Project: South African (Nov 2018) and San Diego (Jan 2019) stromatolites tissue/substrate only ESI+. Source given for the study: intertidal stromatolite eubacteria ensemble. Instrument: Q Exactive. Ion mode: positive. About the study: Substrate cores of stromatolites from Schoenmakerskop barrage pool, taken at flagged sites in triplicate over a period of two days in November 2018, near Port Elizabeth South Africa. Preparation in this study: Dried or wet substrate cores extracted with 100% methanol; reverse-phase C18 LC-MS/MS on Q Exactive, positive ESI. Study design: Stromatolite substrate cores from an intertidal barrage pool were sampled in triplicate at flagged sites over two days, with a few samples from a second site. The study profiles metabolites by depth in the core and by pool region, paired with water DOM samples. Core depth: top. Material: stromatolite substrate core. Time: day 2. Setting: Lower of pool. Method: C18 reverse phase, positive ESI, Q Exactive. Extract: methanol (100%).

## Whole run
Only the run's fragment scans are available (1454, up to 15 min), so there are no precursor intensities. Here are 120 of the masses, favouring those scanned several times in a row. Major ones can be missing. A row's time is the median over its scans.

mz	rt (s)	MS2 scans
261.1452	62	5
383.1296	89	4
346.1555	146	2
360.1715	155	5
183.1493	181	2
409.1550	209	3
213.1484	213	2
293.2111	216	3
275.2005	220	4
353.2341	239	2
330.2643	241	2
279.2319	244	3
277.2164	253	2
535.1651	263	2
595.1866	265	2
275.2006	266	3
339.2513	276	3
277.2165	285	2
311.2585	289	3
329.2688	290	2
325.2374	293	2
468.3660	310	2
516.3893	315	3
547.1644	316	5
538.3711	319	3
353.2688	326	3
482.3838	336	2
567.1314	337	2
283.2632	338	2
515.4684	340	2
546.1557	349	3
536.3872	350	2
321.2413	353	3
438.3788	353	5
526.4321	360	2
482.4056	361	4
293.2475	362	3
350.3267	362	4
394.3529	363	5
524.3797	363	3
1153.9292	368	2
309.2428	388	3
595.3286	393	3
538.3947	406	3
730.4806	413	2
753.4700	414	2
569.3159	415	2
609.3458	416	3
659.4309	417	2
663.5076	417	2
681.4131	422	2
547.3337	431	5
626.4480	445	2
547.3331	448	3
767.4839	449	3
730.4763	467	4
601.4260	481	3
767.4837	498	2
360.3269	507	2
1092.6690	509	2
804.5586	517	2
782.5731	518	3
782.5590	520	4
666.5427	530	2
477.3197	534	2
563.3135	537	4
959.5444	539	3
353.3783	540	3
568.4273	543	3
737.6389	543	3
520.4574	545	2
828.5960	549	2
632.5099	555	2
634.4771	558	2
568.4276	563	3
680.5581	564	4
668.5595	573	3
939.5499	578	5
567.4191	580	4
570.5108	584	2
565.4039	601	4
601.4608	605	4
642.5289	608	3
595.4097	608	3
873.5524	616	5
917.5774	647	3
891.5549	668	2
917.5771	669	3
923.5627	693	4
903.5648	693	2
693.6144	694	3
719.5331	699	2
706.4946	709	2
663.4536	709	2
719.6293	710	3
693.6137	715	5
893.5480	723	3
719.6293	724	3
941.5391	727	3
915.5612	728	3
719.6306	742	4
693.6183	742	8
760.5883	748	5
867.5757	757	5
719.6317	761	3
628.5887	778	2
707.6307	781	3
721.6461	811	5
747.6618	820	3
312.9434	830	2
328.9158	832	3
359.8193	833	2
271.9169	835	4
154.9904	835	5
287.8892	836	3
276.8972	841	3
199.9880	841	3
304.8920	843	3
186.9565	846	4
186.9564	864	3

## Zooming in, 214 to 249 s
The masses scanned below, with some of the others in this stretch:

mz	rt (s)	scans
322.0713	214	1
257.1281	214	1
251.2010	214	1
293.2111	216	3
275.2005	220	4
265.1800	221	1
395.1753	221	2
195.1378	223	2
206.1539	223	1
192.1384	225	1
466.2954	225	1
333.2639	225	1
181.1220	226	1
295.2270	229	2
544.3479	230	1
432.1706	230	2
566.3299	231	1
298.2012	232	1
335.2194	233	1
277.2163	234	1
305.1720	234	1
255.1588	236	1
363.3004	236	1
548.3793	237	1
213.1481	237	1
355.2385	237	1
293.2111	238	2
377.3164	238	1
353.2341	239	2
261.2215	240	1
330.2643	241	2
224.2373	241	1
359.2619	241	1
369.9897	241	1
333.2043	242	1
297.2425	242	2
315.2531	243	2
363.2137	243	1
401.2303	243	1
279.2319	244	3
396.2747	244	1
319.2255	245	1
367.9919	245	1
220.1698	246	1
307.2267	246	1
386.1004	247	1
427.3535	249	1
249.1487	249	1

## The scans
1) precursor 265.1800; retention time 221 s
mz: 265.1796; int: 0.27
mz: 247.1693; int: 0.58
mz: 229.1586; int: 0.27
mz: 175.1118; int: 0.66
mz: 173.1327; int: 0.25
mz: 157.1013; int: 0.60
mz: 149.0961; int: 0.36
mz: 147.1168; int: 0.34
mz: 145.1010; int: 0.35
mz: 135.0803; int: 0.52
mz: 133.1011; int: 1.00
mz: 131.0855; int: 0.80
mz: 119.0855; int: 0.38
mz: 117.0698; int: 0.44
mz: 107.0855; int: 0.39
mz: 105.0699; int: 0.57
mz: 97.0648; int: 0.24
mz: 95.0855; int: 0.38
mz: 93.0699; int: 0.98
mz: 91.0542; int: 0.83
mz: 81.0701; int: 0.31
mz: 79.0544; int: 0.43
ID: Ion formula C16H25O3+; adduct and structure open. (p = 1.00).
Peaks:
265.1796 = C16H25O3+ precursor
247.1693 = C16H23O2+
229.1586 = C16H21O+
175.1118 = C12H15O+
173.1327 = C13H17+
149.0961 = C10H13O+
147.1168 = C11H15+
145.1010 = C11H13+
135.0803 = C9H11O+
133.1011 = C10H13+
131.0855 = C10H11+
119.0855 = C9H11+
117.0698 = C9H9+
107.0855 = C8H11+
105.0699 = C8H9+
97.0648 = C6H9O+
95.0855 = C7H11+
93.0699 = C7H9+
91.0542 = C7H7+
81.0701 = C6H9+
79.0544 = C6H7+

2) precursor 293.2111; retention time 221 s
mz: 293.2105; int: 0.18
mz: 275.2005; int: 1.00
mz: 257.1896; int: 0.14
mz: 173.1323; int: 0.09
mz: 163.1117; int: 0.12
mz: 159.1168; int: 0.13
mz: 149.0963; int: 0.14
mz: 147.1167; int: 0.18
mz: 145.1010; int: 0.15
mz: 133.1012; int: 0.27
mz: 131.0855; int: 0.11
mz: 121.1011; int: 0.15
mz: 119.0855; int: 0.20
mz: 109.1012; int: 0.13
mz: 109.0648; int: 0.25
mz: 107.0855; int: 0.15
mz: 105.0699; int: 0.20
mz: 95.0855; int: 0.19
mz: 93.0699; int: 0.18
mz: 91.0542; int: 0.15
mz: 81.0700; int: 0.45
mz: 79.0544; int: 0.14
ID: Ion formula C18H29O3+; adduct and structure open. (p = 0.99).
Peaks:
293.2105 = C18H29O3+ precursor
275.2005 = C18H27O2+
257.1896 = C18H25O+
173.1323 = C13H17+
163.1117 = C11H15O+
159.1168 = C12H15+
149.0963 = C10H13O+
147.1167 = C11H15+
145.1010 = C11H13+
133.1012 = C10H13+
131.0855 = C10H11+
121.1011 = C9H13+
119.0855 = C9H11+
109.1012 = C8H13+
109.0648 = C7H9O+
107.0855 = C8H11+
105.0699 = C8H9+
95.0855 = C7H11+
93.0699 = C7H9+
91.0542 = C7H7+
81.0700 = C6H9+
79.0544 = C6H7+
Candidates for C18H28O3 [M+H]+, with the chance of each:
FA 18:4+1O, CCC=CCC1C(=O)C=CC1CCCCCCCC(=O)O (0.10)
11-[3-[(Z)-pent-2-enyl]oxiren-2-yl]undec-9-enoic acid, CCC=CCC1=C(CC=CCCCCCCCC(=O)O)O1 (0.06)
other (0.84)

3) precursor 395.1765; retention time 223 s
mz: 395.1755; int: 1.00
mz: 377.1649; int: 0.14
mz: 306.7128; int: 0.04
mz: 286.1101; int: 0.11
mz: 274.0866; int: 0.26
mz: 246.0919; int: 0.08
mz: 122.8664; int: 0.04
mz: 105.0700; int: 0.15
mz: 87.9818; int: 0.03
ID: Ion C26H23N2O2+, likely [M+H]+ of C26H22N2O2; structure open. (p = 0.93).
Peaks:
395.1755 = C26H23N2O2+ precursor
377.1649 = C26H21N2O+
286.1101 = C19H14N2O+•
274.0866 = C18H12NO2+
246.0919 = C17H12NO+
105.0700 = C8H9+

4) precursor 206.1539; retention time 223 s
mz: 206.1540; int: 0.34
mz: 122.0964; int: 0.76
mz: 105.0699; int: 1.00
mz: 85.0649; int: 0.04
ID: Ion C13H20NO+, likely [M+H]+ of C13H19NO; structure open. (p = 1.00).
Peaks:
206.1540 = C13H20NO+ precursor
122.0964 = C8H12N+
105.0699 = C8H9+
85.0649 = C5H9O+
Candidates for C13H19NO [M+H]+, with the chance of each:
N-(2-phenylethyl)pentanamide, CCCCC(=O)NCCc1ccccc1 (0.19)
3-methyl-n-(2-phenylethyl)butanamide, CC(C)CC(=O)NCCc1ccccc1 (0.19)
2-Methylbutyric acid 2-phenylethylamide, CCC(C)C(=O)NCCc1ccccc1 (0.03)
other (0.59)

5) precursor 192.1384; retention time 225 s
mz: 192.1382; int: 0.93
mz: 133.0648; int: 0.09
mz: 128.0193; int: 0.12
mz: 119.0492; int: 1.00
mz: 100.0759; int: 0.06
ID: Ion formula C12H18NO+; adduct and structure open. (p = 1.00).
Peaks:
192.1382 = C12H18NO+ precursor
133.0648 = C9H9O+
119.0492 = C8H7O+
100.0759 = C5H10NO+

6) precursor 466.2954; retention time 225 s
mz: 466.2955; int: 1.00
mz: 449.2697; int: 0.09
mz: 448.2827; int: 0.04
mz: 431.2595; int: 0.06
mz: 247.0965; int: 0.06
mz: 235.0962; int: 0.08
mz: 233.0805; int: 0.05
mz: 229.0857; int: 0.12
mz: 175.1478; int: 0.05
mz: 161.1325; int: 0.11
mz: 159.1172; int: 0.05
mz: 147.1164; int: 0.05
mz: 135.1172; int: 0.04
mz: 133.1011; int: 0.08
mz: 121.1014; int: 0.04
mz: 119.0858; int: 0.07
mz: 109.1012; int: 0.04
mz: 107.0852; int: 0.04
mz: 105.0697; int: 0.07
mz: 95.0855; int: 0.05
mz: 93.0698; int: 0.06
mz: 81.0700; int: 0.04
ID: Ion formula C29H40NO4+; adduct and structure open. (p = 0.99).
Peaks:
466.2955 = C29H40NO4+ precursor
449.2697 = C29H37O4+
431.2595 = C29H35O3+
247.0965 = C14H15O4+
235.0962 = C13H15O4+
233.0805 = C13H13O4+
229.0857 = C14H13O3+
175.1478 = C13H19+
161.1325 = C12H17+
159.1172 = C12H15+
147.1164 = C11H15+
135.1172 = C10H15+
133.1011 = C10H13+
121.1014 = C9H13+
119.0858 = C9H11+
109.1012 = C8H13+
107.0852 = C8H11+
105.0697 = C8H9+
95.0855 = C7H11+
93.0698 = C7H9+
81.0700 = C6H9+

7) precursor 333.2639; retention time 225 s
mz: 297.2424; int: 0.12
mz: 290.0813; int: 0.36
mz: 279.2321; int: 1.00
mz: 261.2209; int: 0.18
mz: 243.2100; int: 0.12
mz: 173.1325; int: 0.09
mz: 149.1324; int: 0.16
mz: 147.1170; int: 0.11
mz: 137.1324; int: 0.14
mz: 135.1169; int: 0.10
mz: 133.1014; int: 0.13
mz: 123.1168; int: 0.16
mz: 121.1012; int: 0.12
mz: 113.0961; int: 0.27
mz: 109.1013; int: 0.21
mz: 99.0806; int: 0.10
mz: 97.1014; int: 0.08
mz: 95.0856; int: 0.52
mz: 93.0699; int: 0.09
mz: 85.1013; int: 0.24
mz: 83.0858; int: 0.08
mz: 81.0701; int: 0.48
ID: Ion C18H37O5+, likely [M+H]+ of C18H36O5; structure open. (p = 0.95).
Peaks:
297.2424 = C18H33O3+
279.2321 = C18H31O2+
261.2209 = C18H29O+
243.2100 = C18H27+
173.1325 = C13H17+
149.1324 = C11H17+
147.1170 = C11H15+
137.1324 = C10H17+
135.1169 = C10H15+
133.1014 = C10H13+
123.1168 = C9H15+
121.1012 = C9H13+
113.0961 = C7H13O+
109.1013 = C8H13+
99.0806 = C6H11O+
97.1014 = C7H13+
95.0856 = C7H11+
93.0699 = C7H9+
85.1013 = C6H13+
83.0858 = C6H11+
81.0701 = C6H9+
Candidates for C18H36O5 [M+H]+, with the chance of each:
CCCCCC(O)C(O)CC(O)CCCCCCCCC(=O)O (in silico) (0.05)
9,10,13-trihydroxystearic acid, CCCCCC(O)CCC(O)C(O)CCCCCCCC(=O)O (0.04)
9,12,13-trihydroxyoctadecanoic acid, CCCCCC(O)C(O)CCC(O)CCCCCCCC(=O)O (in silico) (0.03)
other (0.88)

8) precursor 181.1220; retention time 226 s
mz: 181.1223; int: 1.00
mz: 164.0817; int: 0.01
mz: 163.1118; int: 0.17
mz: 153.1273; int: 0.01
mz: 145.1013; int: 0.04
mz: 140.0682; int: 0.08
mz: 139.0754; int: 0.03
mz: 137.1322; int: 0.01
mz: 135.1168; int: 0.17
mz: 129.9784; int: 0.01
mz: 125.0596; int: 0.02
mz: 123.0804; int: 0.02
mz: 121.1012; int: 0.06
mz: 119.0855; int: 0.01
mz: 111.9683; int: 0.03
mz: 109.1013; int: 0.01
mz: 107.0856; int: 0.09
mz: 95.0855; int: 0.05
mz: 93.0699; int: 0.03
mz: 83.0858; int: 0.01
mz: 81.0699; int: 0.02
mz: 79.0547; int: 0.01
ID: Neutral formula C11H16O2 ([M+H]+); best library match Dihydroactinidiolide, SMILES CC1(C)CCCC2(C)OC(=O)C=C12. Isomers are not excluded.
Peaks:
181.1223 = C11H17O2+ precursor
163.1118 = C11H15O+
153.1273 = C10H17O+
145.1013 = C11H13+
139.0754 = C8H11O2+
137.1322 = C10H17+
135.1168 = C10H15+
125.0596 = C7H9O2+
123.0804 = C8H11O+
121.1012 = C9H13+
119.0855 = C9H11+
109.1013 = C8H13+
107.0856 = C8H11+
95.0855 = C7H11+
93.0699 = C7H9+
81.0699 = C6H9+

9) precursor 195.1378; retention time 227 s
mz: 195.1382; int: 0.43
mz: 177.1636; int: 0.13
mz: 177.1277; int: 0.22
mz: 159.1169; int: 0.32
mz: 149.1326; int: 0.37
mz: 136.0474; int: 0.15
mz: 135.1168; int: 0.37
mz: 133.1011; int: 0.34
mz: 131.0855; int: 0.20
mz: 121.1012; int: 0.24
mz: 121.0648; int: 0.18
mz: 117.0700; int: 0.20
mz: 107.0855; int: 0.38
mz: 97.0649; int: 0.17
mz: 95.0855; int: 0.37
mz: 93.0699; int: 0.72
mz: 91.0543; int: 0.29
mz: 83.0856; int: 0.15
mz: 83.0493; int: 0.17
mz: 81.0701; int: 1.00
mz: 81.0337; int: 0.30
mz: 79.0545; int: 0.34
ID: Ion formula C12H19O2+; adduct and structure open. (p = 1.00).
Peaks:
195.1382 = C12H19O2+ precursor
177.1277 = C12H17O+
159.1169 = C12H15+
149.1326 = C11H17+
135.1168 = C10H15+
133.1011 = C10H13+
131.0855 = C10H11+
121.1012 = C9H13+
121.0648 = C8H9O+
117.0700 = C9H9+
107.0855 = C8H11+
97.0649 = C6H9O+
95.0855 = C7H11+
93.0699 = C7H9+
91.0543 = C7H7+
83.0856 = C6H11+
83.0493 = C5H7O+
81.0701 = C6H9+
81.0337 = C5H5O+
79.0545 = C6H7+

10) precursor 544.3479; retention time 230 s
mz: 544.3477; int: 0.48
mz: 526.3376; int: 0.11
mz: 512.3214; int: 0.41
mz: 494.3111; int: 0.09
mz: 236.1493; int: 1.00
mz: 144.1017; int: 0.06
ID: Ion C28H50NO9+; neutral C28H49NO9, RDBE 5; structure open.
Peaks:
544.3477 = C28H50NO9+ precursor
526.3376 = C28H48NO8+
512.3214 = C27H46NO8+
494.3111 = C27H44NO7+
236.1493 = C10H22NO5+
144.1017 = C7H14NO2+

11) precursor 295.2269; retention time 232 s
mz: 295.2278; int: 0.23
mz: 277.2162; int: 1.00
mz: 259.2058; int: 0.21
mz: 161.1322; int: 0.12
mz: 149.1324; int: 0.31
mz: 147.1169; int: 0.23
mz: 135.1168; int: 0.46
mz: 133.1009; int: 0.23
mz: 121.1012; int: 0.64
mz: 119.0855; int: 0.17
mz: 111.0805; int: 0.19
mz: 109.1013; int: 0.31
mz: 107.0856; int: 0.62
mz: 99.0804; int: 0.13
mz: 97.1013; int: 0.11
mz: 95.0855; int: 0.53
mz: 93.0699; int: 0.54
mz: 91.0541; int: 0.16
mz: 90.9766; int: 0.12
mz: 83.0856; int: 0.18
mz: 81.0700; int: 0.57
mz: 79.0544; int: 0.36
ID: Ion formula C18H31O3+; adduct and structure open. (p = 1.00).
Peaks:
295.2278 = C18H31O3+ precursor
277.2162 = C18H29O2+
259.2058 = C18H27O+
161.1322 = C12H17+
149.1324 = C11H17+
147.1169 = C11H15+
135.1168 = C10H15+
133.1009 = C10H13+
121.1012 = C9H13+
119.0855 = C9H11+
111.0805 = C7H11O+
109.1013 = C8H13+
107.0856 = C8H11+
99.0804 = C6H11O+
97.1013 = C7H13+
95.0855 = C7H11+
93.0699 = C7H9+
91.0541 = C7H7+
83.0856 = C6H11+
81.0700 = C6H9+
79.0544 = C6H7+

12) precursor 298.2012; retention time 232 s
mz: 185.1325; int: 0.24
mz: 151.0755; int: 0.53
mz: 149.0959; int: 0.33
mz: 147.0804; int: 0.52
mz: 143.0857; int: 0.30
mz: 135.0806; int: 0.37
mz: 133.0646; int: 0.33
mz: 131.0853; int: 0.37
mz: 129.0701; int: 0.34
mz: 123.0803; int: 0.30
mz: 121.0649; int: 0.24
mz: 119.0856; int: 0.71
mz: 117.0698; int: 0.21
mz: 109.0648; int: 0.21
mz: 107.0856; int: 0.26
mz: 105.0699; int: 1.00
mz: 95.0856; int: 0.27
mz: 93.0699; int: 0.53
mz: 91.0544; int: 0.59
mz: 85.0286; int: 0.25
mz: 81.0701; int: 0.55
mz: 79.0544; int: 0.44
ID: Ion C16H28NO4+, likely [M+NH4]+ of C16H24O4; structure open. (p = 0.99).
Peaks:
185.1325 = C14H17+
151.0755 = C9H11O2+
149.0959 = C10H13O+
147.0804 = C10H11O+
143.0857 = C11H11+
135.0806 = C9H11O+
133.0646 = C9H9O+
131.0853 = C10H11+
129.0701 = C10H9+
123.0803 = C8H11O+
121.0649 = C8H9O+
119.0856 = C9H11+
117.0698 = C9H9+
109.0648 = C7H9O+
107.0856 = C8H11+
105.0699 = C8H9+
95.0856 = C7H11+
93.0699 = C7H9+
91.0544 = C7H7+
85.0286 = C4H5O2+
81.0701 = C6H9+
79.0544 = C6H7+

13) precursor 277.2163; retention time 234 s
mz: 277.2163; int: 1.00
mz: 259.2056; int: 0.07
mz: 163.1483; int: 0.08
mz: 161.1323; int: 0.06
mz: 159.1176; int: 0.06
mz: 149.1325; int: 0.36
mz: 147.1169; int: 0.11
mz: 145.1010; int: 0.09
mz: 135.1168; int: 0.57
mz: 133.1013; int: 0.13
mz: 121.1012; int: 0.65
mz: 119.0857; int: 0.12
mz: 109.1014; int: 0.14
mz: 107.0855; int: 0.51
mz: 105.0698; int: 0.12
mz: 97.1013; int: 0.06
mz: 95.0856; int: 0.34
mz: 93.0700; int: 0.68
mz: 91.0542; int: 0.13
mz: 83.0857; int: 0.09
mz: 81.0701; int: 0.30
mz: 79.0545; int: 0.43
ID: Ion formula C18H29O2+; adduct and structure open. (p = 1.00).
Peaks:
277.2163 = C18H29O2+ precursor
259.2056 = C18H27O+
163.1483 = C12H19+
161.1323 = C12H17+
159.1176 = C12H15+
149.1325 = C11H17+
147.1169 = C11H15+
145.1010 = C11H13+
135.1168 = C10H15+
133.1013 = C10H13+
121.1012 = C9H13+
119.0857 = C9H11+
109.1014 = C8H13+
107.0855 = C8H11+
105.0698 = C8H9+
97.1013 = C7H13+
95.0856 = C7H11+
93.0700 = C7H9+
91.0542 = C7H7+
83.0857 = C6H11+
81.0701 = C6H9+
79.0545 = C6H7+

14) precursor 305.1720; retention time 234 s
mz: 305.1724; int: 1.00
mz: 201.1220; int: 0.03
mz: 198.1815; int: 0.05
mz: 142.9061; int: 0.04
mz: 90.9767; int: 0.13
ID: Ion formula probably C16H26NaO4+. This scan alone may not settle the call.

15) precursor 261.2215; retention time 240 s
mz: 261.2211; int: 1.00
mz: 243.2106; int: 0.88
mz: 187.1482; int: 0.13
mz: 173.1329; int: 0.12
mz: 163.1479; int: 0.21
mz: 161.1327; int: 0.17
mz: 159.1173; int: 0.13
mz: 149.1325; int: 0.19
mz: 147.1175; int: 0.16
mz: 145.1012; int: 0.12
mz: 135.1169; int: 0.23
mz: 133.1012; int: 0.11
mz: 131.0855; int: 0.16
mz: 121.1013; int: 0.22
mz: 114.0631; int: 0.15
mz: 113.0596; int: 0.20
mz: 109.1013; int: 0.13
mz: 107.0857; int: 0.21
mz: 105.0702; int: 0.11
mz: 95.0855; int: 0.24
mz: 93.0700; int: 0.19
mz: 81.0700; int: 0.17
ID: Tentatively the lipid FA 18:3 (C18H30O2, [M+H-H2O]+). (p = 0.54).
Peaks:
261.2211 = C18H29O+ precursor
243.2106 = C18H27+
187.1482 = C14H19+
173.1329 = C13H17+
163.1479 = C12H19+
161.1327 = C12H17+
159.1173 = C12H15+
149.1325 = C11H17+
147.1175 = C11H15+
145.1012 = C11H13+
135.1169 = C10H15+
133.1012 = C10H13+
131.0855 = C10H11+
121.1013 = C9H13+
109.1013 = C8H13+
107.0857 = C8H11+
105.0702 = C8H9+
95.0855 = C7H11+
93.0700 = C7H9+
81.0700 = C6H9+

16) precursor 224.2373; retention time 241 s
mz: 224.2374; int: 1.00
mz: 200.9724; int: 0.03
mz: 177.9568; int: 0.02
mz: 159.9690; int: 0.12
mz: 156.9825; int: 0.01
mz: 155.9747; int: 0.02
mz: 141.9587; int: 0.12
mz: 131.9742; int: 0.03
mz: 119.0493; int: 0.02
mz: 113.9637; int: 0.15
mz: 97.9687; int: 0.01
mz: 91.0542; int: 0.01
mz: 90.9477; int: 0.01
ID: Reads as inorganic or metal-containing ion. (p = 0.80)

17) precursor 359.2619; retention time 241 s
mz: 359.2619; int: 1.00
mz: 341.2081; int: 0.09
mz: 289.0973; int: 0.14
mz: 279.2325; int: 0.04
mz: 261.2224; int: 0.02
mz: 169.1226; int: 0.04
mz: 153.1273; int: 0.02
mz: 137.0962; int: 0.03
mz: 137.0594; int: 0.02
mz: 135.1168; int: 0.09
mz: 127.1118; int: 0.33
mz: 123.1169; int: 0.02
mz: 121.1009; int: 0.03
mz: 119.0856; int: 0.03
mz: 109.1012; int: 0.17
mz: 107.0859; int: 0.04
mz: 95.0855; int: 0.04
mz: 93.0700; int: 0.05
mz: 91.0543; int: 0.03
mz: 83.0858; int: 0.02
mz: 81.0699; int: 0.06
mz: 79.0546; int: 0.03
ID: Small ions: 169.1226 C10H17O2+, 153.1273 C10H17O+, 137.0962 C9H13O+, 135.1168 C10H15+, 127.1118 C8H15O+, 123.1169 C9H15+, 121.1009 C9H13+, 119.0856 C9H11+, 109.1012 C8H13+, 107.0859 C8H11+, 95.0855 C7H11+, 93.0700 C7H9+, 91.0543 C7H7+, 83.0858 C6H11+, 81.0699 C6H9+, 79.0546 C6H7+. No confident formula. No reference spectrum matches.

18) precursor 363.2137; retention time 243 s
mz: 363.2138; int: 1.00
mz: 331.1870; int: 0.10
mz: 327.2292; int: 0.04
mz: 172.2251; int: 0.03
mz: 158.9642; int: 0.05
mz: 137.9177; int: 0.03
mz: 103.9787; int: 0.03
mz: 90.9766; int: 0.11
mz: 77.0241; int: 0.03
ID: Mass differences fit CH4O to 331.1870. Small ions: 77.0241 C2H5O3+. No confident formula. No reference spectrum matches.

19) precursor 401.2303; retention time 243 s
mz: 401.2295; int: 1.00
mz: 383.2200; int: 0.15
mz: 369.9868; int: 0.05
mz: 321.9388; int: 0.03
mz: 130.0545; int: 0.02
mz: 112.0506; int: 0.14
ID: Ion formula probably C22H34NaO5+.

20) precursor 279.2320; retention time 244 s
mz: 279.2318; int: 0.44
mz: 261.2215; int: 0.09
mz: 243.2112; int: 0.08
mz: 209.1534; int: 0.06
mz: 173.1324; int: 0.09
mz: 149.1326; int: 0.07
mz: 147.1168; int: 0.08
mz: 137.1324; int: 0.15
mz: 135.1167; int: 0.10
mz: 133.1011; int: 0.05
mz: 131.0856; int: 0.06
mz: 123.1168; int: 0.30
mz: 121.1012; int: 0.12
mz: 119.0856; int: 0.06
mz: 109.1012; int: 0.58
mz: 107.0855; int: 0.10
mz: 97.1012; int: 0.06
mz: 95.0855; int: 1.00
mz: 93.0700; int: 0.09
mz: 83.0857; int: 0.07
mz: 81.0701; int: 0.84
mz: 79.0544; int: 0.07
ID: Elutes with scan 15, and the two masses fit one molecule, C18H30O2, as [M+H-H2O]+ there and [M+H]+ here. [M+H]+ of FA 18:3, C18H30O2; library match, given at the level the spectrum supports.
Peaks:
279.2318 = C18H31O2+ precursor
261.2215 = C18H29O+
243.2112 = C18H27+
209.1534 = C13H21O2+
149.1326 = C11H17+
147.1168 = C11H15+
137.1324 = C10H17+
135.1167 = C10H15+
133.1011 = C10H13+
131.0856 = C10H11+
123.1168 = C9H15+
121.1012 = C9H13+
119.0856 = C9H11+
109.1012 = C8H13+
107.0855 = C8H11+
97.1012 = C7H13+
95.0855 = C7H11+
93.0700 = C7H9+
83.0857 = C6H11+
81.0701 = C6H9+
79.0544 = C6H7+

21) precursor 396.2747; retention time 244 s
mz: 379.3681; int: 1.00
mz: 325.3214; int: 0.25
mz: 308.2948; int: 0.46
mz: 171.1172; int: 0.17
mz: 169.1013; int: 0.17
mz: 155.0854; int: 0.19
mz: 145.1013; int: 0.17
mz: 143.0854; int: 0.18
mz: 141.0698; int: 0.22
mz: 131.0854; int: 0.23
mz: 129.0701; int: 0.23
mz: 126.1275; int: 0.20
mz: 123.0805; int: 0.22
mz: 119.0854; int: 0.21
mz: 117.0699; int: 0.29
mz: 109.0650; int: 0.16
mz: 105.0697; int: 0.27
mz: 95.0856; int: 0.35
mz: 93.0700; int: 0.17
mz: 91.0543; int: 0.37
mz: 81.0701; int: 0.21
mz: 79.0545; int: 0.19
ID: Ion formula C22H38NO5+; adduct and structure open. (p = 0.99).
Peaks:
308.2948 = C20H38NO+
171.1172 = C13H15+
169.1013 = C13H13+
155.0854 = C12H11+
145.1013 = C11H13+
143.0854 = C11H11+
141.0698 = C11H9+
131.0854 = C10H11+
129.0701 = C10H9+
123.0805 = C8H11O+
119.0854 = C9H11+
117.0699 = C9H9+
109.0650 = C7H9O+
105.0697 = C8H9+
95.0856 = C7H11+
93.0700 = C7H9+
91.0543 = C7H7+
81.0701 = C6H9+
79.0545 = C6H7+

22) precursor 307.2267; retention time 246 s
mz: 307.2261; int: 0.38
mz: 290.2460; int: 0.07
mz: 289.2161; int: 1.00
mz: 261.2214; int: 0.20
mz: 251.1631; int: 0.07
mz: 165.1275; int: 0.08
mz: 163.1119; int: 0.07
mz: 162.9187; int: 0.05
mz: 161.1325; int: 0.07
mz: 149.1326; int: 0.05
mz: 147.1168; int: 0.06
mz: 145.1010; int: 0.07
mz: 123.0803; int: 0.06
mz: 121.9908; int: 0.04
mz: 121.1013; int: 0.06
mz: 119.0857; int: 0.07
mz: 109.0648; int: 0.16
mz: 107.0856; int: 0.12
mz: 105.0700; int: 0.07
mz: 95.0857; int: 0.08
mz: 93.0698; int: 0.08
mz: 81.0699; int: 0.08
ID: Ion formula C19H31O3+; adduct and structure open. (p = 1.00).
Peaks:
307.2261 = C19H31O3+ precursor
289.2161 = C19H29O2+
261.2214 = C18H29O+
165.1275 = C11H17O+
163.1119 = C11H15O+
161.1325 = C12H17+
149.1326 = C11H17+
147.1168 = C11H15+
145.1010 = C11H13+
123.0803 = C8H11O+
121.1013 = C9H13+
119.0857 = C9H11+
109.0648 = C7H9O+
107.0856 = C8H11+
105.0700 = C8H9+
95.0857 = C7H11+
93.0698 = C7H9+
81.0699 = C6H9+

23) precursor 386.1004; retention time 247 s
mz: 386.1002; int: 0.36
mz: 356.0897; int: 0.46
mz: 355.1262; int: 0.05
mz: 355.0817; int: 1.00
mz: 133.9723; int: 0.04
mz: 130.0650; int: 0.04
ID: Mass differences fit CH2O to 356.0897. Ranked ion formulas (unconfirmed): C16H21NO8P+ 0.85. Under C16H21NO8P+: fragment formulas: 356.0897 C15H19NO7P+, 130.0650 C9H8N+. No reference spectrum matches.

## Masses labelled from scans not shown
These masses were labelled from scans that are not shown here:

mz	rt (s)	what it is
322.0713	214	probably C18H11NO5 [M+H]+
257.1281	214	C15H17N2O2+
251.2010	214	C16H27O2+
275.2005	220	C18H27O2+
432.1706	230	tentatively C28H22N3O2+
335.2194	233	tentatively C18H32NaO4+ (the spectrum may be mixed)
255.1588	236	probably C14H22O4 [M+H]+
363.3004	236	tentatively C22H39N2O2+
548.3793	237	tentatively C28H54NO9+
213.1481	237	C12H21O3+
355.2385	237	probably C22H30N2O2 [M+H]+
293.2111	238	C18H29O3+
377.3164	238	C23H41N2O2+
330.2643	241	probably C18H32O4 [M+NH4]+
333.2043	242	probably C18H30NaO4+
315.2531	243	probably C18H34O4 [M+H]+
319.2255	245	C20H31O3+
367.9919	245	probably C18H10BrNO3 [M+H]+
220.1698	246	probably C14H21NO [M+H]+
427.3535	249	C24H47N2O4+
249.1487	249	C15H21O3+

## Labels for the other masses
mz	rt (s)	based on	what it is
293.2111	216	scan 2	C18H29O3+
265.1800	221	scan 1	C16H25O3+
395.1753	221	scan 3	probably C26H22N2O2 [M+H]+
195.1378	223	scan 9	C12H19O2+
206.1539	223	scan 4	probably C13H19NO [M+H]+
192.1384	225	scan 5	C12H18NO+
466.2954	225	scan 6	C29H40NO4+
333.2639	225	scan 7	probably C18H36O5 [M+H]+
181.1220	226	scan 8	putatively Dihydroactinidiolide, C11H16O2 [M+H]+
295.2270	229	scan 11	C18H31O3+
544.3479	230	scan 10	C28H50NO9+
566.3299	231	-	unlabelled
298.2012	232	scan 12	probably C16H24O4 [M+NH4]+
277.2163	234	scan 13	C18H29O2+
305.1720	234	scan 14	tentatively C16H26NaO4+
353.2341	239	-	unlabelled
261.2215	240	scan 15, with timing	probably [M+H-H2O]+ of the molecule that gives 279.2319 (putatively FA 18:3)
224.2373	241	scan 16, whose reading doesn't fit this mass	unlabelled
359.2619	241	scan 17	unlabelled
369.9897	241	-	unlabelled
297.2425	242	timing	probably [M+H-H2O]+ of the molecule that gives 315.2531 (C18H34O4)
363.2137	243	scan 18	unlabelled
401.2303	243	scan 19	tentatively C22H34NaO5+
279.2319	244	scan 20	putatively FA 18:3, C18H30O2 [M+H]+
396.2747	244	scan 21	C22H38NO5+
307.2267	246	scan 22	C19H31O3+
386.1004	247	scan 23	unlabelled

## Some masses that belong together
- At 243 s, 2 masses probably come from one molecule, C18H34O4: 315.2531 [M+H]+ and 297.2425 [M+H-H2O]+.
- At 244 s, 2 masses probably come from one molecule, putatively FA 18:3 (C18H30O2): 279.2319 [M+H]+ and 261.2215 [M+H-H2O]+.